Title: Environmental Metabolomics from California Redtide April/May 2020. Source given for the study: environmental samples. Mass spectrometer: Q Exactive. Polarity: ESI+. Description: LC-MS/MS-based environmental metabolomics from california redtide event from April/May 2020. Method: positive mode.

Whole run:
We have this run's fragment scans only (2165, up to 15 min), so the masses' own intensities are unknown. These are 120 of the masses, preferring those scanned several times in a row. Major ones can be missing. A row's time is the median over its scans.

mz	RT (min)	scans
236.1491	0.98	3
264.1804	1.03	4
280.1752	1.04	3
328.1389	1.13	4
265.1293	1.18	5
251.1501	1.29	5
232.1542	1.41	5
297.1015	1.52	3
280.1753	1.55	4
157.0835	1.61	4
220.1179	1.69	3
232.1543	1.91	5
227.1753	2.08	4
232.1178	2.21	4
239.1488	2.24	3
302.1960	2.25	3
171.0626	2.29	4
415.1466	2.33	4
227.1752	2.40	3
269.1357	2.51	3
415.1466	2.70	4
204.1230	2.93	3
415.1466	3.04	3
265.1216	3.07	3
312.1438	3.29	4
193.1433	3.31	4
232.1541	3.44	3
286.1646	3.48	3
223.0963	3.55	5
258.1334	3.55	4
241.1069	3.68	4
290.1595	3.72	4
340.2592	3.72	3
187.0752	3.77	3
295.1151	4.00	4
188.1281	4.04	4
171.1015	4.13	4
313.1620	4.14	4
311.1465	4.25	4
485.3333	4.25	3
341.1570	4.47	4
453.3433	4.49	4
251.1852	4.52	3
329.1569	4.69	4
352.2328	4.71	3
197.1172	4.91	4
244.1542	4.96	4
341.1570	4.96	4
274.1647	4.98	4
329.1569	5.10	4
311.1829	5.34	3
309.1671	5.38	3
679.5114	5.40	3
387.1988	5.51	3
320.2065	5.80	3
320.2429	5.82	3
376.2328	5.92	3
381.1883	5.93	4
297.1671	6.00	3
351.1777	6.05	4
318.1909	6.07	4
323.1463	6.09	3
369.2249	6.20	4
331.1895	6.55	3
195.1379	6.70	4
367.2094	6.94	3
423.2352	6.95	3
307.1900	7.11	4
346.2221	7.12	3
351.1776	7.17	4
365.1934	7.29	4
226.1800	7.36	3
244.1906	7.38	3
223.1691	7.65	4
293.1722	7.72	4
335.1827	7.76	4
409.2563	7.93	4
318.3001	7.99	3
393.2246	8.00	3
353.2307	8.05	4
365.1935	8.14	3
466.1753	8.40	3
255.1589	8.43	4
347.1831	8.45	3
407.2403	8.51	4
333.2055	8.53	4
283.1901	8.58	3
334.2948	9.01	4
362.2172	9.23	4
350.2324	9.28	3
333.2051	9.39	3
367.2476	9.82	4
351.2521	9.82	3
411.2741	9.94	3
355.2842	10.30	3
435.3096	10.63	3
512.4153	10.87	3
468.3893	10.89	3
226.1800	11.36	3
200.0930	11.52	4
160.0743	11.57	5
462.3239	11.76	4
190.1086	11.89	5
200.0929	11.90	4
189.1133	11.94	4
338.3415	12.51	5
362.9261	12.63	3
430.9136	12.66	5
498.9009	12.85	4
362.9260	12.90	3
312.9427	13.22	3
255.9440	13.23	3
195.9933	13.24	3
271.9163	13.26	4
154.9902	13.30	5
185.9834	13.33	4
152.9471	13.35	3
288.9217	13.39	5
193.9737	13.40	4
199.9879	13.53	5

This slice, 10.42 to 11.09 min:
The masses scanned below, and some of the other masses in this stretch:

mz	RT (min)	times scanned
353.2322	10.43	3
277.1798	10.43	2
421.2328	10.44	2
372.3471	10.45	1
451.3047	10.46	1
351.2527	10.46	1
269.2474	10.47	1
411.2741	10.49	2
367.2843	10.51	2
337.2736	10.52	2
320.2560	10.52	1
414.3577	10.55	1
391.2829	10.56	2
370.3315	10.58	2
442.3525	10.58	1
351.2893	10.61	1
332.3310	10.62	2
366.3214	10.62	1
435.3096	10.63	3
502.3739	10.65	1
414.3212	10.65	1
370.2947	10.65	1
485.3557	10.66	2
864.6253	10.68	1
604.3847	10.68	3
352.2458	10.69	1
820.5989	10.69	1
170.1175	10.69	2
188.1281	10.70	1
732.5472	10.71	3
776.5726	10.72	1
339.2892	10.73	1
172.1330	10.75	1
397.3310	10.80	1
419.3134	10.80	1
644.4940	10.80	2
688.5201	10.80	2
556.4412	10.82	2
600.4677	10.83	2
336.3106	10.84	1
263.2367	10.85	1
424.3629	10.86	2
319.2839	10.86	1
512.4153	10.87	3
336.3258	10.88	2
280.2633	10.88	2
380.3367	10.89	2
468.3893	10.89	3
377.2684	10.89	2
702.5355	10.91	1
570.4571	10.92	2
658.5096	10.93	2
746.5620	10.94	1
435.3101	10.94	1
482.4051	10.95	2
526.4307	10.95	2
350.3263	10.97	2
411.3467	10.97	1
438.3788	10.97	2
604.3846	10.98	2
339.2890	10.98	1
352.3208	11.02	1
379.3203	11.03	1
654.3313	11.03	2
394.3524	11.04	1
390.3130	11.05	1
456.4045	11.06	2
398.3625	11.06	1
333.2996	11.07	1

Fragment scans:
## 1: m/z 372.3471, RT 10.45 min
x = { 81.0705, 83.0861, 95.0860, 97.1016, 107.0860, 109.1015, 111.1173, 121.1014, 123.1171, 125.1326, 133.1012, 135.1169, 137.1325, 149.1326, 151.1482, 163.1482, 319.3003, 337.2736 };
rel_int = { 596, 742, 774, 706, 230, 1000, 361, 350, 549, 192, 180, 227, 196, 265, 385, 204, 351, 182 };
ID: Composition C22H46NO3+; not identified further. Estimated probability 1.00.
Peak assignments:
- 81.0705 = C6H9+
- 83.0861 = C6H11+
- 95.0860 = C7H11+
- 97.1016 = C7H13+
- 107.0860 = C8H11+
- 109.1015 = C8H13+
- 111.1173 = C8H15+
- 123.1171 = C9H15+
- 125.1326 = C9H17+
- 133.1012 = C10H13+
- 135.1169 = C10H15+
- 137.1325 = C10H17+
- 149.1326 = C11H17+
- 151.1482 = C11H19+
- 163.1482 = C12H19+
- 319.3003 = C22H39O+ (loss of 2 H2O + NH3)

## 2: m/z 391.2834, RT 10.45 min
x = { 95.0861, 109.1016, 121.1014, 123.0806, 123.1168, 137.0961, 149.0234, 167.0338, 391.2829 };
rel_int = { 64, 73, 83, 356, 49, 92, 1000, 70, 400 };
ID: Composition C24H39O4+; not identified further. Estimated probability 1.00.
Peak assignments:
- 95.0861 = C7H11+
- 109.1016 = C8H13+
- 123.1168 = C9H15+
- 149.0234 = C8H5O3+
- 167.0338 = C8H7O4+
- 391.2829 = precursor

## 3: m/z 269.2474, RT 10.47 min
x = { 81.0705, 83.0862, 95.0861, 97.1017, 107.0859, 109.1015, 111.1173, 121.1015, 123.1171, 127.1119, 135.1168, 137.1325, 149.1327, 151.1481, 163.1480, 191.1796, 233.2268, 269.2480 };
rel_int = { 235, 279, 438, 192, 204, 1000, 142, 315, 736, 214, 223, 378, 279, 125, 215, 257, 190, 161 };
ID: C17H33O2+; most likely C17H32O2 as [M+H]+. No structure assigned. Estimated probability 0.83.
Peak assignments:
- 81.0705 = C6H9+ (loss of C11H24O2)
- 83.0862 = C6H11+ (loss of C11H22O2)
- 95.0861 = C7H11+ (loss of C10H22O2)
- 97.1017 = C7H13+ (loss of C10H20O2)
- 107.0859 = C8H11+
- 109.1015 = C8H13+ (loss of C9H20O2)
- 111.1173 = C8H15+ (loss of C9H18O2)
- 123.1171 = C9H15+ (loss of C8H18O2)
- 127.1119 = C8H15O+ (loss of C9H18O)
- 135.1168 = C10H15+
- 137.1325 = C10H17+ (loss of C7H16O2)
- 151.1481 = C11H19+ (loss of C6H14O2)
- 191.1796 = C14H23+
- 233.2268 = C17H29+ (loss of 2 H2O)
- 269.2480 = precursor

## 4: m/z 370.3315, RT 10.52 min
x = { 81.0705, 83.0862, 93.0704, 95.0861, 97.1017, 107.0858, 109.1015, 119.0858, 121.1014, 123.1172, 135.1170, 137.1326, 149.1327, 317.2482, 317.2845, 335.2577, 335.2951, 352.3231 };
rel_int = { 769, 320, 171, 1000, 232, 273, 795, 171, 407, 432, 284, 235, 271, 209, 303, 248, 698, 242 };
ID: Composition C22H44NO3+; not identified further. Estimated probability 0.99.
Peak assignments:
- 81.0705 = C6H9+
- 83.0862 = C6H11+
- 93.0704 = C7H9+
- 95.0861 = C7H11+
- 97.1017 = C7H13+
- 107.0858 = C8H11+
- 109.1015 = C8H13+
- 119.0858 = C9H11+
- 123.1172 = C9H15+
- 135.1170 = C10H15+
- 137.1326 = C10H17+
- 149.1327 = C11H17+
- 317.2845 = C22H37O+ (loss of 2 H2O + NH3)
- 335.2951 = C22H39O2+ (loss of H2O + NH3)
- 352.3231 = C22H42NO2+ (loss of H2O)

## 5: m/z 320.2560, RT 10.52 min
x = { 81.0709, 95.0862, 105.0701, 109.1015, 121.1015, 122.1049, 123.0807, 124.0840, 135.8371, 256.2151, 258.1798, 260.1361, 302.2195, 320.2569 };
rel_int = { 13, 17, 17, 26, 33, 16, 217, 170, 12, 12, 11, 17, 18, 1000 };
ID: Composition C18H35NNaO2+; not identified further. Another ion of the same compound would help confirm this. Estimated probability 0.95.
Peak assignments:
- 81.0709 = C6H9+
- 95.0862 = C7H11+
- 105.0701 = C8H9+
- 109.1015 = C8H13+
- 320.2569 = precursor

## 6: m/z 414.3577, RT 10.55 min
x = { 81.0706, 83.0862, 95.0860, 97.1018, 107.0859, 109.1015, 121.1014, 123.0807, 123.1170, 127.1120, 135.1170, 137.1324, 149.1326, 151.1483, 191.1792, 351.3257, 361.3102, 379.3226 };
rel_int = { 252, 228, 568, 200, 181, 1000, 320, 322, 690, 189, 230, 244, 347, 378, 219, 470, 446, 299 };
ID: Composition C24H48NO4+; not identified further. Estimated probability 1.00.
Peak assignments:
- 81.0706 = C6H9+
- 83.0862 = C6H11+
- 95.0860 = C7H11+
- 97.1018 = C7H13+
- 107.0859 = C8H11+
- 109.1015 = C8H13+
- 123.1170 = C9H15+
- 127.1120 = C8H15O+
- 135.1170 = C10H15+
- 137.1324 = C10H17+
- 149.1326 = C11H17+
- 151.1483 = C11H19+
- 191.1792 = C14H23+
- 351.3257 = C23H43O2+ (loss of CH5NO2)
- 361.3102 = C24H41O2+ (loss of 2 H2O + NH3)
- 379.3226 = C24H43O3+ (loss of H2O + NH3)

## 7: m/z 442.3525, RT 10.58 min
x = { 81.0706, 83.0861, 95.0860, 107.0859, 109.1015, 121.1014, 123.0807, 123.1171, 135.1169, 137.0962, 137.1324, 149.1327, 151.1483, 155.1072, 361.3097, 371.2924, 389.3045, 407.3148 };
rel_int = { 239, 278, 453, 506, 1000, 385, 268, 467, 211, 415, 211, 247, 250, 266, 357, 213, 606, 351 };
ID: C25H48NO5+; most likely C25H44O5 as [M+NH4]+. No structure assigned. Estimated probability 0.94.
Peak assignments:
- 81.0706 = C6H9+
- 83.0861 = C6H11+
- 95.0860 = C7H11+
- 107.0859 = C8H11+
- 109.1015 = C8H13+
- 123.1171 = C9H15+
- 135.1169 = C10H15+
- 137.1324 = C10H17+
- 149.1327 = C11H17+
- 151.1483 = C11H19+
- 155.1072 = C9H15O2+

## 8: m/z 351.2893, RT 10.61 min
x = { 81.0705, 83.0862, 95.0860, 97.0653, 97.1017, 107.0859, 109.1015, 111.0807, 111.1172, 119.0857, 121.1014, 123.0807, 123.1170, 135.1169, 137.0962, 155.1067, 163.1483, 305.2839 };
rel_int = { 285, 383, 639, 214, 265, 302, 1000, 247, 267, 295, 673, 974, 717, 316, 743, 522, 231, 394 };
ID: Composition C22H39O3+; not identified further. Estimated probability 0.98.
Peak assignments:
- 81.0705 = C6H9+
- 83.0862 = C6H11+
- 95.0860 = C7H11+
- 97.0653 = C6H9O+
- 97.1017 = C7H13+
- 107.0859 = C8H11+
- 109.1015 = C8H13+
- 111.0807 = C7H11O+
- 111.1172 = C8H15+
- 119.0857 = C9H11+
- 123.1170 = C9H15+
- 135.1169 = C10H15+
- 155.1067 = C9H15O2+ (loss of C13H24O)
- 163.1483 = C12H19+ (loss of C10H20O3)
- 305.2839 = C21H37O+ (loss of CH2O2)

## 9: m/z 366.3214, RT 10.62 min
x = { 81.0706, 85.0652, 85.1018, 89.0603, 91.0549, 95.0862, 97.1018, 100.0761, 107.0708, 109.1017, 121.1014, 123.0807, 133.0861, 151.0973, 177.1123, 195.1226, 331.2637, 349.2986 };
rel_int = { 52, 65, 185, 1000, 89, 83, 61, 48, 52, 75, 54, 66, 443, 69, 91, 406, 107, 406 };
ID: Tentatively 2-[2-[2-(2-undecoxyethoxy)ethoxy]ethoxy]ethanol, CCCCCCCCCCCOCCOCCOCCOCCO or a related isomer (C19H40O5, [M+NH4]+). Estimated probability 0.51. Class: Organooxygen compounds.
Structure candidates for C19H40O5 [M+NH4]+, most likely first:
- 2-[2-[2-(2-undecoxyethoxy)ethoxy]ethoxy]ethanol, CCCCCCCCCCCOCCOCCOCCOCCO: 27%
- not listed: 73%
Peak assignments:
- 81.0706 = C6H9+
- 85.0652 = C5H9O+
- 85.1018 = C6H13+
- 91.0549 = C7H7+
- 95.0862 = C7H11+
- 97.1018 = C7H13+
- 107.0708 = C4H11O3+
- 109.1017 = C8H13+
- 151.0973 = C6H15O4+
- 195.1226 = C8H19O5+ (loss of C11H25N)

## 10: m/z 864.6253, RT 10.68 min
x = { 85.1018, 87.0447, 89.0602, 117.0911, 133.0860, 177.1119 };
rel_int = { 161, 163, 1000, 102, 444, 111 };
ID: C42H90NO16+; most likely C42H86O16 as [M+NH4]+. No structure assigned. Estimated probability 0.90. Class: Organooxygen compounds.
Peak assignments:
- 85.1018 = C6H13+
- 87.0447 = C4H7O2+
- 89.0602 = C4H9O2+
- 117.0911 = C6H13O2+
- 133.0860 = C6H13O3+
- 177.1119 = C8H17O4+

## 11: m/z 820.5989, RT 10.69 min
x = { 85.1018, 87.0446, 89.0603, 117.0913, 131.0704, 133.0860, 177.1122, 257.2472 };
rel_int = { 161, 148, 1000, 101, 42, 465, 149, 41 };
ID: Tentatively CCCCCCCCCCCCOCCOCCOCCOCCOCCOCCOCCOCCOCCOCCOCCOCCOCCOCCO or a related isomer (C40H82O15, [M+NH4]+). Estimated probability 0.56. Class: Organooxygen compounds.
Peak assignments:
- 85.1018 = C6H13+
- 87.0446 = C4H7O2+
- 89.0603 = C4H9O2+
- 117.0913 = C6H13O2+
- 131.0704 = C6H11O3+
- 133.0860 = C6H13O3+
- 177.1122 = C8H17O4+

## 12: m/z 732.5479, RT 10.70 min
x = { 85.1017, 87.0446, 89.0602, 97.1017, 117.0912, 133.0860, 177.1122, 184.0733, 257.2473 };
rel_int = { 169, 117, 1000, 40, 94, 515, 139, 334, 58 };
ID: Fragments with one fitting formula: 133.0860 C6H13O3+, 117.0912 C6H13O2+, 89.0602 C4H9O2+, 87.0446 C4H7O2+, 85.1017 C6H13+. Often a marker: 133.0860 (polyethylene glycol unit), 89.0602 (polyethylene glycol unit); isomers are possible.

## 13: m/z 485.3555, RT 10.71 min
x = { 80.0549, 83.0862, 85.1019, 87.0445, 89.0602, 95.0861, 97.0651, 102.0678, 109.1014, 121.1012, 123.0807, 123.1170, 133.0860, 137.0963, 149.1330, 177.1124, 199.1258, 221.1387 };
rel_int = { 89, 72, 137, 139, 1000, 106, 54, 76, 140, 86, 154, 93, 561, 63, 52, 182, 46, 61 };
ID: Fragments with one fitting formula: 149.1330 C11H17+, 133.0860 C6H13O3+, 123.1170 C9H15+, 109.1014 C8H13+, 97.0651 C6H9O+, 95.0861 C7H11+, 89.0602 C4H9O2+, 87.0445 C4H7O2+, 85.1019 C6H13+, 83.0862 C6H11+. Often a marker: 133.0860 (polyethylene glycol unit), 89.0602 (polyethylene glycol unit); isomers are possible.

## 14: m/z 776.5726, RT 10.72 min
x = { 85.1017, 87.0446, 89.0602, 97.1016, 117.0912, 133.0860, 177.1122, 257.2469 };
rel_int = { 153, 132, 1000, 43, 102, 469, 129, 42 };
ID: C38H82NO14+; most likely C38H78O14 as [M+NH4]+. No structure assigned. Estimated probability 0.91. Class: Organooxygen compounds.
Peak assignments:
- 85.1017 = C6H13+
- 87.0446 = C4H7O2+
- 89.0602 = C4H9O2+
- 97.1016 = C7H13+
- 117.0912 = C6H13O2+
- 133.0860 = C6H13O3+
- 177.1122 = C8H17O4+

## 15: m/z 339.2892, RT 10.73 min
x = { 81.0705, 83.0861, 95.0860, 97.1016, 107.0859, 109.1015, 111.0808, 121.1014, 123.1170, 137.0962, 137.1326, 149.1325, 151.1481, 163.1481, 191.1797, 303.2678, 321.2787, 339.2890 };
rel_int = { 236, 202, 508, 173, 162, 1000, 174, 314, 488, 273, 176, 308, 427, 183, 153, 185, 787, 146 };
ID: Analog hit: FA 18:2 | [M+H]+ | delta +58.0419 | +C3H6O. Likely C21H38O3, observed as [M+H]+. Treat the relationship as a lead only.
Peak assignments:
- 81.0705 = C6H9+
- 83.0861 = C6H11+
- 95.0860 = C7H11+
- 97.1016 = C7H13+
- 107.0859 = C8H11+
- 109.1015 = C8H13+
- 111.0808 = C7H11O+
- 123.1170 = C9H15+
- 137.1326 = C10H17+
- 149.1325 = C11H17+ (loss of C10H22O3)
- 151.1481 = C11H19+ (loss of C10H20O3)
- 163.1481 = C12H19+ (loss of C9H20O3)
- 321.2787 = C21H37O2+ (loss of H2O)
- 339.2890 = precursor

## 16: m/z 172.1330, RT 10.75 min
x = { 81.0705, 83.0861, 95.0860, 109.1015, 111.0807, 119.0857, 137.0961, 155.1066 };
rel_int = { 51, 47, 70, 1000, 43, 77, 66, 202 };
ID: C9H18NO2+; most likely C9H14O2 as [M+NH4]+. No structure assigned. Estimated probability 0.83.
Peak assignments:
- 81.0705 = C6H9+ (loss of C3H9NO2)
- 83.0861 = C6H11+ (loss of C3H7NO2)
- 95.0860 = C7H11+ (loss of C2H7NO2)
- 109.1015 = C8H13+ (loss of CH5NO2)
- 111.0807 = C7H11O+ (loss of C2H7NO)
- 119.0857 = C9H11+ (loss of 2 H2O + NH3)
- 155.1066 = C9H15O2+ (loss of NH3)

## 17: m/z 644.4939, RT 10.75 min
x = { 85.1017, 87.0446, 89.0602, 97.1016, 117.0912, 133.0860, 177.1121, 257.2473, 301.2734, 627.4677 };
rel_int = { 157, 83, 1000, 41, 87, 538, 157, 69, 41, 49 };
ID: Level 3: related to the [M+NH4]+ ion of Polidocanol, CCCCCCCCCCCCOCCOCCOCCOCCOCCOCCOCCOCCOCCO, with +C2H4O (+44.0262 Da). Likely C32H66O11, observed as [M+NH4]+. Treat the relationship as a lead only.
Peak assignments:
- 85.1017 = C6H13+
- 87.0446 = C4H7O2+
- 89.0602 = C4H9O2+
- 97.1016 = C7H13+
- 117.0912 = C6H13O2+
- 133.0860 = C6H13O3+
- 177.1121 = C8H17O4+
- 627.4677 = C32H67O11+ (loss of NH3)

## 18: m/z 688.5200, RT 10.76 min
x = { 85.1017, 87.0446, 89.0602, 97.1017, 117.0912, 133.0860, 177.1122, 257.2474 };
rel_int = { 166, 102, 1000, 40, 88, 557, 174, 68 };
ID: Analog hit: Polidocanol | CCCCCCCCCCCCOCCOCCOCCOCCOCCOCCOCCOCCOCCO | [M+NH4]+ | delta +88.0524 | +C4H8O2. That gives C34H70O12 ([M+NH4]+). The link is tentative.
Peak assignments:
- 85.1017 = C6H13+
- 87.0446 = C4H7O2+
- 89.0602 = C4H9O2+
- 97.1017 = C7H13+
- 117.0912 = C6H13O2+
- 133.0860 = C6H13O3+
- 177.1122 = C8H17O4+
- 257.2474 = C16H33O2+

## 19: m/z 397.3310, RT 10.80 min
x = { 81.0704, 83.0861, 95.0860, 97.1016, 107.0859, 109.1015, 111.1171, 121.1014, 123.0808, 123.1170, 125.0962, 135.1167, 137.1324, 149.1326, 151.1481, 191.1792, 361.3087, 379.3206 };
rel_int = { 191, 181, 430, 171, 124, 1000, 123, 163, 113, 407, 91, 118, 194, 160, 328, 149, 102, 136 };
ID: Level 3: related to FA 20:2, with +C4H8O2 (+88.0524 Da). So [M+H]+ of C24H44O4. The formula is firmer than the structure.
Peak assignments:
- 81.0704 = C6H9+
- 83.0861 = C6H11+
- 95.0860 = C7H11+
- 97.1016 = C7H13+
- 107.0859 = C8H11+
- 109.1015 = C8H13+
- 111.1171 = C8H15+
- 123.1170 = C9H15+
- 135.1167 = C10H15+
- 137.1324 = C10H17+
- 149.1326 = C11H17+
- 151.1481 = C11H19+
- 191.1792 = C14H23+
- 379.3206 = C24H43O3+ (loss of H2O)

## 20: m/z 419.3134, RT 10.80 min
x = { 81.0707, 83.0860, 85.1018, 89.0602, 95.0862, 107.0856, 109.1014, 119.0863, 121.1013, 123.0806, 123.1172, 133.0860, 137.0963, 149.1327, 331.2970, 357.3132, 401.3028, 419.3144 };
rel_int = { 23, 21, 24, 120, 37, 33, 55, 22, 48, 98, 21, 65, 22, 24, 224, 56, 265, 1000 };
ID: Appears at about the same time as scan 19, and together they fit one molecule, C24H44O4, as [M+H]+ there and [M+Na]+ here. So this ion is probably C24H44NaO4+.
Peak assignments:
- 81.0707 = C6H9+
- 83.0860 = C6H11+
- 85.1018 = C6H13+
- 95.0862 = C7H11+
- 107.0856 = C8H11+
- 109.1014 = C8H13+
- 119.0863 = C9H11+
- 123.1172 = C9H15+
- 149.1327 = C11H17+
- 357.3132 = C23H42NaO+ (loss of CH2O3)
- 401.3028 = C24H42NaO3+ (loss of H2O)
- 419.3144 = precursor

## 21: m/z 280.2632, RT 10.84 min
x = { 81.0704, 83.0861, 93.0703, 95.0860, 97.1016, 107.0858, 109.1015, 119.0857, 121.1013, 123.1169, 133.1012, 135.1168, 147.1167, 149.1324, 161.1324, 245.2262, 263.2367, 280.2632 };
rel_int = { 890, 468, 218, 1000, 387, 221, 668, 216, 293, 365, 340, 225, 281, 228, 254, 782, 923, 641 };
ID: Likely the lipid FA 18:2 amide (C18H33NO, [M+H]+). Estimated probability 0.79.
Peak assignments:
- 81.0704 = C6H9+ (loss of C12H25NO)
- 83.0861 = C6H11+ (loss of C12H23NO)
- 93.0703 = C7H9+ (loss of C11H25NO)
- 95.0860 = C7H11+ (loss of C11H23NO)
- 97.1016 = C7H13+ (loss of C11H21NO)
- 107.0858 = C8H11+ (loss of C10H23NO)
- 109.1015 = C8H13+ (loss of C10H21NO)
- 119.0857 = C9H11+
- 123.1169 = C9H15+ (loss of C9H19NO)
- 133.1012 = C10H13+
- 135.1168 = C10H15+ (loss of C8H19NO)
- 147.1167 = C11H15+
- 149.1324 = C11H17+ (loss of C7H17NO)
- 245.2262 = C18H29+ (loss of H2O + NH3)
- 280.2632 = precursor

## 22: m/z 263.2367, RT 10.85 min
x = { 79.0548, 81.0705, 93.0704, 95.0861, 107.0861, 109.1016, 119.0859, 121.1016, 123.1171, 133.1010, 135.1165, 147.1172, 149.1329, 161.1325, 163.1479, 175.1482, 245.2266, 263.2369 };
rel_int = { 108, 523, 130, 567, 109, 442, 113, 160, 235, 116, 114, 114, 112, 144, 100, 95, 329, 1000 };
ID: Appears at about the same time as scan 21, and together they fit one molecule, C18H33NO, as [M+H]+ there and [M+H-NH3]+ here. That would make the ion C18H31O+.
Peak assignments:
- 79.0548 = C6H7+ (loss of C12H24O)
- 81.0705 = C6H9+ (loss of C12H22O)
- 93.0704 = C7H9+ (loss of C11H22O)
- 95.0861 = C7H11+ (loss of C11H20O)
- 107.0861 = C8H11+ (loss of C10H20O)
- 109.1016 = C8H13+ (loss of C10H18O)
- 119.0859 = C9H11+ (loss of C9H20O)
- 123.1171 = C9H15+ (loss of C9H16O)
- 133.1010 = C10H13+ (loss of C8H18O)
- 135.1165 = C10H15+ (loss of C8H16O)
- 147.1172 = C11H15+ (loss of C7H16O)
- 149.1329 = C11H17+ (loss of C7H14O)
- 161.1325 = C12H17+ (loss of C6H14O)
- 163.1479 = C12H19+ (loss of C6H12O)
- 175.1482 = C13H19+ (loss of C5H12O)
- 245.2266 = C18H29+ (loss of H2O)
- 263.2369 = precursor

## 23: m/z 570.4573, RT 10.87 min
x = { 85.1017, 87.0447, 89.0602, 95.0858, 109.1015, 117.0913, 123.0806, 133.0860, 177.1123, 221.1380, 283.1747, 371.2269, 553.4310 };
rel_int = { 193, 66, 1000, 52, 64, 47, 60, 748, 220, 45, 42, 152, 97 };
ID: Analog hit: Polidocanol | CCCCCCCCCCCCOCCOCCOCCOCCOCCOCCOCCOCCOCCO | [M+NH4]+ | delta -30.0106 | -CH2O. Ion C29H64NO9+, neutral C29H60O9. Treat the relationship as a lead only.
Peak assignments:
- 85.1017 = C6H13+
- 87.0447 = C4H7O2+
- 89.0602 = C4H9O2+
- 117.0913 = C6H13O2+
- 133.0860 = C6H13O3+
- 177.1123 = C8H17O4+
- 221.1380 = C10H21O5+
- 553.4310 = C29H61O9+ (loss of NH3)

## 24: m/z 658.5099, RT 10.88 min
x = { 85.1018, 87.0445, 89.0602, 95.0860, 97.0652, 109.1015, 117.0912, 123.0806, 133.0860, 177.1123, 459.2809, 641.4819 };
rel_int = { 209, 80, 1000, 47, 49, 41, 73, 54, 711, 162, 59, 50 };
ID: Tentatively C13-Alcohol-10-ethoxylate, CCCCCCCCCCCCCOCCOCCOCCOCCOCCOCCOCCOCCOCCOCCO or a related isomer (C33H68O11, [M+NH4]+). Estimated probability 0.52.
Structure candidates for C33H68O11 [M+NH4]+, most likely first:
- C13-Alcohol-10-ethoxylate, CCCCCCCCCCCCCOCCOCCOCCOCCOCCOCCOCCOCCOCCOCCO: 41%
- CC(C)CCCCCCCCCCOCCOCCOCCOCCOCCOCCOCCOCCOCCOCCO: 5%
- not listed: 54%
Peak assignments:
- 85.1018 = C6H13+
- 87.0445 = C4H7O2+
- 89.0602 = C4H9O2+
- 95.0860 = C7H11+
- 97.0652 = C6H9O+
- 109.1015 = C8H13+
- 117.0912 = C6H13O2+
- 133.0860 = C6H13O3+
- 177.1123 = C8H17O4+
- 459.2809 = C20H43O11+ (loss of C13H29N)

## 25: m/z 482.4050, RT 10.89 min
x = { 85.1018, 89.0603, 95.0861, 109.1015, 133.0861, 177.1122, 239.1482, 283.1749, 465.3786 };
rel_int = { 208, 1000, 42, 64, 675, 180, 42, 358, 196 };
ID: C25H56NO7+; most likely C25H52O7 as [M+NH4]+. No structure assigned. Estimated probability 0.98. Class: Organooxygen compounds.
Peak assignments:
- 85.1018 = C6H13+
- 95.0861 = C7H11+
- 109.1015 = C8H13+
- 465.3786 = C25H53O7+ (loss of NH3)

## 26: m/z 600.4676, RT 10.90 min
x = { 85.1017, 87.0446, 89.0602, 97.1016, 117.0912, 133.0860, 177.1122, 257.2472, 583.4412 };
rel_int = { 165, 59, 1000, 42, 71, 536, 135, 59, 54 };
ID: Tentatively CCCCCCCCCCOCC(C)OCC(C)OCCOCCOCCOCCOCCOCCOCCO or a related isomer (C30H62O10, [M+NH4]+). Estimated probability 0.50. Class: Organooxygen compounds.
Peak assignments:
- 85.1017 = C6H13+
- 87.0446 = C4H7O2+
- 89.0602 = C4H9O2+
- 97.1016 = C7H13+
- 117.0912 = C6H13O2+
- 133.0860 = C6H13O3+
- 177.1122 = C8H17O4+

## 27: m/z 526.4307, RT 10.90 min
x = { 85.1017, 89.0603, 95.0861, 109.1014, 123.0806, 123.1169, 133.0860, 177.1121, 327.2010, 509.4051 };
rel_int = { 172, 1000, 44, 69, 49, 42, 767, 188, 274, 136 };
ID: C27H60NO8+; most likely C27H56O8 as [M+NH4]+. No structure assigned. Estimated probability 0.96. Class: Organooxygen compounds.
Structure candidates for C27H56O8 [M+NH4]+, most likely first:
- CCCCCCCCCCCCCOCCOCCOCCOCCOCCOCCOCCO: 19%
- CCCCCCCCCCCC(C)OCCOCCOCCOCCOCCOCCOCCO (in silico): 10%
- not listed: 71%
Peak assignments:
- 85.1017 = C6H13+
- 95.0861 = C7H11+
- 109.1014 = C8H13+
- 123.1169 = C9H15+
- 509.4051 = C27H57O8+ (loss of NH3)

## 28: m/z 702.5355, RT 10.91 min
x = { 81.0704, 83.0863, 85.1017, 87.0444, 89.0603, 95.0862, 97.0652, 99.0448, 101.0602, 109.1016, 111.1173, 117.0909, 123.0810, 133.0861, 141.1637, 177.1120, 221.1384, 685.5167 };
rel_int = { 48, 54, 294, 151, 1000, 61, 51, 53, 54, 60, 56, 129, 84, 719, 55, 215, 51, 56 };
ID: C35H76NO12+; most likely C35H72O12 as [M+NH4]+. No structure assigned. Estimated probability 0.78.
Structure candidates for C35H72O12 [M+NH4]+, most likely first:
- CCCCCCCCCCCCCOCCOCCOCCOCCOCCOCCOCCOCCOCCOCCOCCO: 47%
- CC(C)CCCCCCCCCCOCCOCCOCCOCCOCCOCCOCCOCCOCCOCCOCCO: 4%
- not listed: 49%
Peak assignments:
- 81.0704 = C6H9+
- 83.0863 = C6H11+
- 85.1017 = C6H13+
- 87.0444 = C4H7O2+
- 89.0603 = C4H9O2+
- 95.0862 = C7H11+
- 97.0652 = C6H9O+
- 99.0448 = C5H7O2+
- 101.0602 = C5H9O2+
- 109.1016 = C8H13+
- 111.1173 = C8H15+
- 117.0909 = C6H13O2+
- 133.0861 = C6H13O3+
- 141.1637 = C10H21+
- 177.1120 = C8H17O4+
- 221.1384 = C10H21O5+

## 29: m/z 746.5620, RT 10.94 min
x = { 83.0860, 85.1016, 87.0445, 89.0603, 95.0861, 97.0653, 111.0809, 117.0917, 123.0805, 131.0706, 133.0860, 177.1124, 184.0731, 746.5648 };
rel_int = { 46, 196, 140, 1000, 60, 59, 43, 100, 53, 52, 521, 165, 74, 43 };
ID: C37H80NO13+; most likely C37H76O13 as [M+NH4]+. No structure assigned. Estimated probability 0.75.
Structure candidates for C37H76O13 [M+NH4]+, most likely first:
- CCCCCCCCCCCCCOCCOCCOCCOCCOCCOCCOCCOCCOCCOCCOCCOCCO: 37%
- CC(C)CCCCCCCCCCOCCOCCOCCOCCOCCOCCOCCOCCOCCOCCOCCOCCO: 4%
- not listed: 59%
Peak assignments:
- 83.0860 = C6H11+
- 85.1016 = C6H13+
- 87.0445 = C4H7O2+
- 89.0603 = C4H9O2+
- 95.0861 = C7H11+
- 97.0653 = C6H9O+
- 111.0809 = C7H11O+
- 117.0917 = C6H13O2+
- 131.0706 = C6H11O3+
- 133.0860 = C6H13O3+
- 177.1124 = C8H17O4+
- 746.5648 = precursor

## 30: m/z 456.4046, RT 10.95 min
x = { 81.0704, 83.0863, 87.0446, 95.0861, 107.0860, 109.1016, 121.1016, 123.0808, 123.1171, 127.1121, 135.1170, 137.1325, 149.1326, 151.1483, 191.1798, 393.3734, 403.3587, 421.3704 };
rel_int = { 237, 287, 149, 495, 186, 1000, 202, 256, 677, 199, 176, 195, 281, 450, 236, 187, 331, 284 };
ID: C27H54NO4+; most likely C27H50O4 as [M+NH4]+. No structure assigned. Estimated probability 0.93.
Peak assignments:
- 81.0704 = C6H9+
- 83.0863 = C6H11+
- 87.0446 = C4H7O2+
- 95.0861 = C7H11+
- 107.0860 = C8H11+
- 109.1016 = C8H13+
- 123.1171 = C9H15+
- 127.1121 = C8H15O+
- 135.1170 = C10H15+
- 137.1325 = C10H17+
- 149.1326 = C11H17+
- 151.1483 = C11H19+
- 191.1798 = C14H23+
- 393.3734 = C26H49O2+ (loss of CH5NO2)
- 403.3587 = C27H47O2+ (loss of 2 H2O + NH3)

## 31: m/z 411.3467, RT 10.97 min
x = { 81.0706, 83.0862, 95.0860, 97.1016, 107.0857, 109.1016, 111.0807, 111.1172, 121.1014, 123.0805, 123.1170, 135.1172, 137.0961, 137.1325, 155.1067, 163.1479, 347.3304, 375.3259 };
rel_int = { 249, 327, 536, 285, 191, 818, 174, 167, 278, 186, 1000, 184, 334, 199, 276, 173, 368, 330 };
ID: C25H47O4+; most likely C25H46O4 as [M+H]+. No structure assigned. Estimated probability 0.85.
Peak assignments:
- 81.0706 = C6H9+
- 83.0862 = C6H11+
- 95.0860 = C7H11+
- 97.1016 = C7H13+
- 107.0857 = C8H11+
- 109.1016 = C8H13+
- 111.0807 = C7H11O+
- 111.1172 = C8H15+
- 123.1170 = C9H15+
- 135.1172 = C10H15+
- 137.1325 = C10H17+
- 155.1067 = C9H15O2+
- 163.1479 = C12H19+
- 375.3259 = C25H43O2+ (loss of 2 H2O)

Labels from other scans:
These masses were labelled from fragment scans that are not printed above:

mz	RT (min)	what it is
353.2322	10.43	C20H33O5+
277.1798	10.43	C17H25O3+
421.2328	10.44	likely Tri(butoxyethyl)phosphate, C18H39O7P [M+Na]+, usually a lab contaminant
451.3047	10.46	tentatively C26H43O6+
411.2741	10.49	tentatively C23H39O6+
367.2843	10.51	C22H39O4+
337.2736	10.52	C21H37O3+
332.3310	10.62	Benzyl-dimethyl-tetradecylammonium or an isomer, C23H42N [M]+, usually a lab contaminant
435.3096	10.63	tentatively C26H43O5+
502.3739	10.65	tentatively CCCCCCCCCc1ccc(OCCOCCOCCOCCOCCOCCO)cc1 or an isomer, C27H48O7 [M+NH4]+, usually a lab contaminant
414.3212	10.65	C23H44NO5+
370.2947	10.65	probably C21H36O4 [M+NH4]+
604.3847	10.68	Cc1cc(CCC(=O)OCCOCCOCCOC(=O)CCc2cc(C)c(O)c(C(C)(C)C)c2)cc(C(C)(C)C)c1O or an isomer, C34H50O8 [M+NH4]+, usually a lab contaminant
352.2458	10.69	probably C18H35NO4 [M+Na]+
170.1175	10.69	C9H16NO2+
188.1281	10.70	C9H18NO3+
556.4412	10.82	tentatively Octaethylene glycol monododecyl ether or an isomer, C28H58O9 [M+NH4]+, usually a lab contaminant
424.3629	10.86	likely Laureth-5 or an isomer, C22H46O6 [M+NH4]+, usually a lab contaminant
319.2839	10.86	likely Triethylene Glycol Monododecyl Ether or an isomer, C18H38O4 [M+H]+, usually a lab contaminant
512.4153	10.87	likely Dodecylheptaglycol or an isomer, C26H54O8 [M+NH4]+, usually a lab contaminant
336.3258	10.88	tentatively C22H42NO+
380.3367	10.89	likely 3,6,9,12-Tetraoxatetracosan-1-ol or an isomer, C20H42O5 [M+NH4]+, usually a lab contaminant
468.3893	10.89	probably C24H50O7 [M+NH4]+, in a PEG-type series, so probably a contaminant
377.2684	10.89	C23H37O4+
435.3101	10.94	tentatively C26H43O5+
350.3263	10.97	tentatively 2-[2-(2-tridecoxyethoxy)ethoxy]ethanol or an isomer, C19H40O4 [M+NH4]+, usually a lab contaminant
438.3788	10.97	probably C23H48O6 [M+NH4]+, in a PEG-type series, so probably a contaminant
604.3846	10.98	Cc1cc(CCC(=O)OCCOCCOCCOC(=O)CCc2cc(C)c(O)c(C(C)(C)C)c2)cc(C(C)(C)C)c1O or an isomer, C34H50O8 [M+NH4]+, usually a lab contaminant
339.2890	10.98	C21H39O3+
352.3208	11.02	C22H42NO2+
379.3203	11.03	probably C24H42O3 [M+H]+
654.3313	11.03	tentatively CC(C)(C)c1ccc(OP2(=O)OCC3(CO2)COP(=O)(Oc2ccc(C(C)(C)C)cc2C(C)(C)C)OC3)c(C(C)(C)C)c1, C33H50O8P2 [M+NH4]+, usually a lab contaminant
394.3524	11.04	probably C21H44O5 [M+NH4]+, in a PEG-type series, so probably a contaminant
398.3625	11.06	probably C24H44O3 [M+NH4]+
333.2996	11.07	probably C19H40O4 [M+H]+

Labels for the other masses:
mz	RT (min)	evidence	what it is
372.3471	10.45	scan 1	C22H46NO3+
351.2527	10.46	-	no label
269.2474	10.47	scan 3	probably C17H32O2 [M+H]+
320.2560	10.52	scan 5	probably C18H35NNaO2+
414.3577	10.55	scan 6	C24H48NO4+
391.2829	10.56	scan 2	C24H39O4+
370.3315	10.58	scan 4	C22H44NO3+
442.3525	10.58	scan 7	probably C25H44O5 [M+NH4]+
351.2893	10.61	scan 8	C22H39O3+
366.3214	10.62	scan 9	tentatively 2-[2-[2-(2-undecoxyethoxy)ethoxy]ethoxy]ethanol or an isomer, C19H40O5 [M+NH4]+, usually a lab contaminant
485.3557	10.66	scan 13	no label
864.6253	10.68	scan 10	probably C42H86O16 [M+NH4]+
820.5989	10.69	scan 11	tentatively CCCCCCCCCCCCOCCOCCOCCOCCOCCOCCOCCOCCOCCOCCOCCOCCOCCOCCO or an isomer, C40H82O15 [M+NH4]+, usually a lab contaminant
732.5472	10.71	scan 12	no label
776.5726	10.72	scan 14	probably C38H78O14 [M+NH4]+
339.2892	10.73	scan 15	probably C21H38O3 [M+H]+
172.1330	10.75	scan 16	probably C9H14O2 [M+NH4]+
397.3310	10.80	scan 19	probably C24H44O4 [M+H]+
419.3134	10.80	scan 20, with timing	probably [M+Na]+ of the molecule that gives 397.3310 (C24H44O4)
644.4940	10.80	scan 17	probably C32H66O11 [M+NH4]+, in a PEG-type series, so probably a contaminant
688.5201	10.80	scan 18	probably C34H70O12 [M+NH4]+, in a PEG-type series, so probably a contaminant
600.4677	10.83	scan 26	tentatively CCCCCCCCCCOCC(C)OCC(C)OCCOCCOCCOCCOCCOCCOCCO or an isomer, C30H62O10 [M+NH4]+, usually a lab contaminant
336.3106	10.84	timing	probably [M+NH4]+ of the molecule that gives 319.2839 (likely Triethylene Glycol Monododecyl Ether or an isomer), usually a lab contaminant
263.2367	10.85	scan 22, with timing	probably [M+H-NH3]+ of the molecule that gives 280.2633 (likely FA 18:2 amide)
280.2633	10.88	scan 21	likely FA 18:2 amide, C18H33NO [M+H]+
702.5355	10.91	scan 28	probably C35H72O12 [M+NH4]+
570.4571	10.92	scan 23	probably C29H60O9 [M+NH4]+, in a PEG-type series, so probably a contaminant
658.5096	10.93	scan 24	tentatively C13-Alcohol-10-ethoxylate or an isomer, C33H68O11 [M+NH4]+, usually a lab contaminant
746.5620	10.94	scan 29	probably C37H76O13 [M+NH4]+
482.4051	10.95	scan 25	probably C25H52O7 [M+NH4]+, in a PEG-type series, so probably a contaminant
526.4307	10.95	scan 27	probably C27H56O8 [M+NH4]+, in a PEG-type series, so probably a contaminant
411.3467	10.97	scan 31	probably C25H46O4 [M+H]+
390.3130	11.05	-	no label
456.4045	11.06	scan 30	probably C27H50O4 [M+NH4]+

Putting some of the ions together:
- At 10.80 min, 2 masses probably come from one molecule, C24H44O4: 397.3310 [M+H]+ and 419.3134 [M+Na]+.
- At 10.86 min, 2 masses probably come from one molecule, likely Triethylene Glycol Monododecyl Ether or an isomer (C18H38O4), usually a lab contaminant: 319.2839 [M+H]+ and 336.3106 [M+NH4]+.
- At 10.88 min, 2 masses probably come from one molecule, likely FA 18:2 amide (C18H33NO): 280.2633 [M+H]+ and 263.2367 [M+H-NH3]+.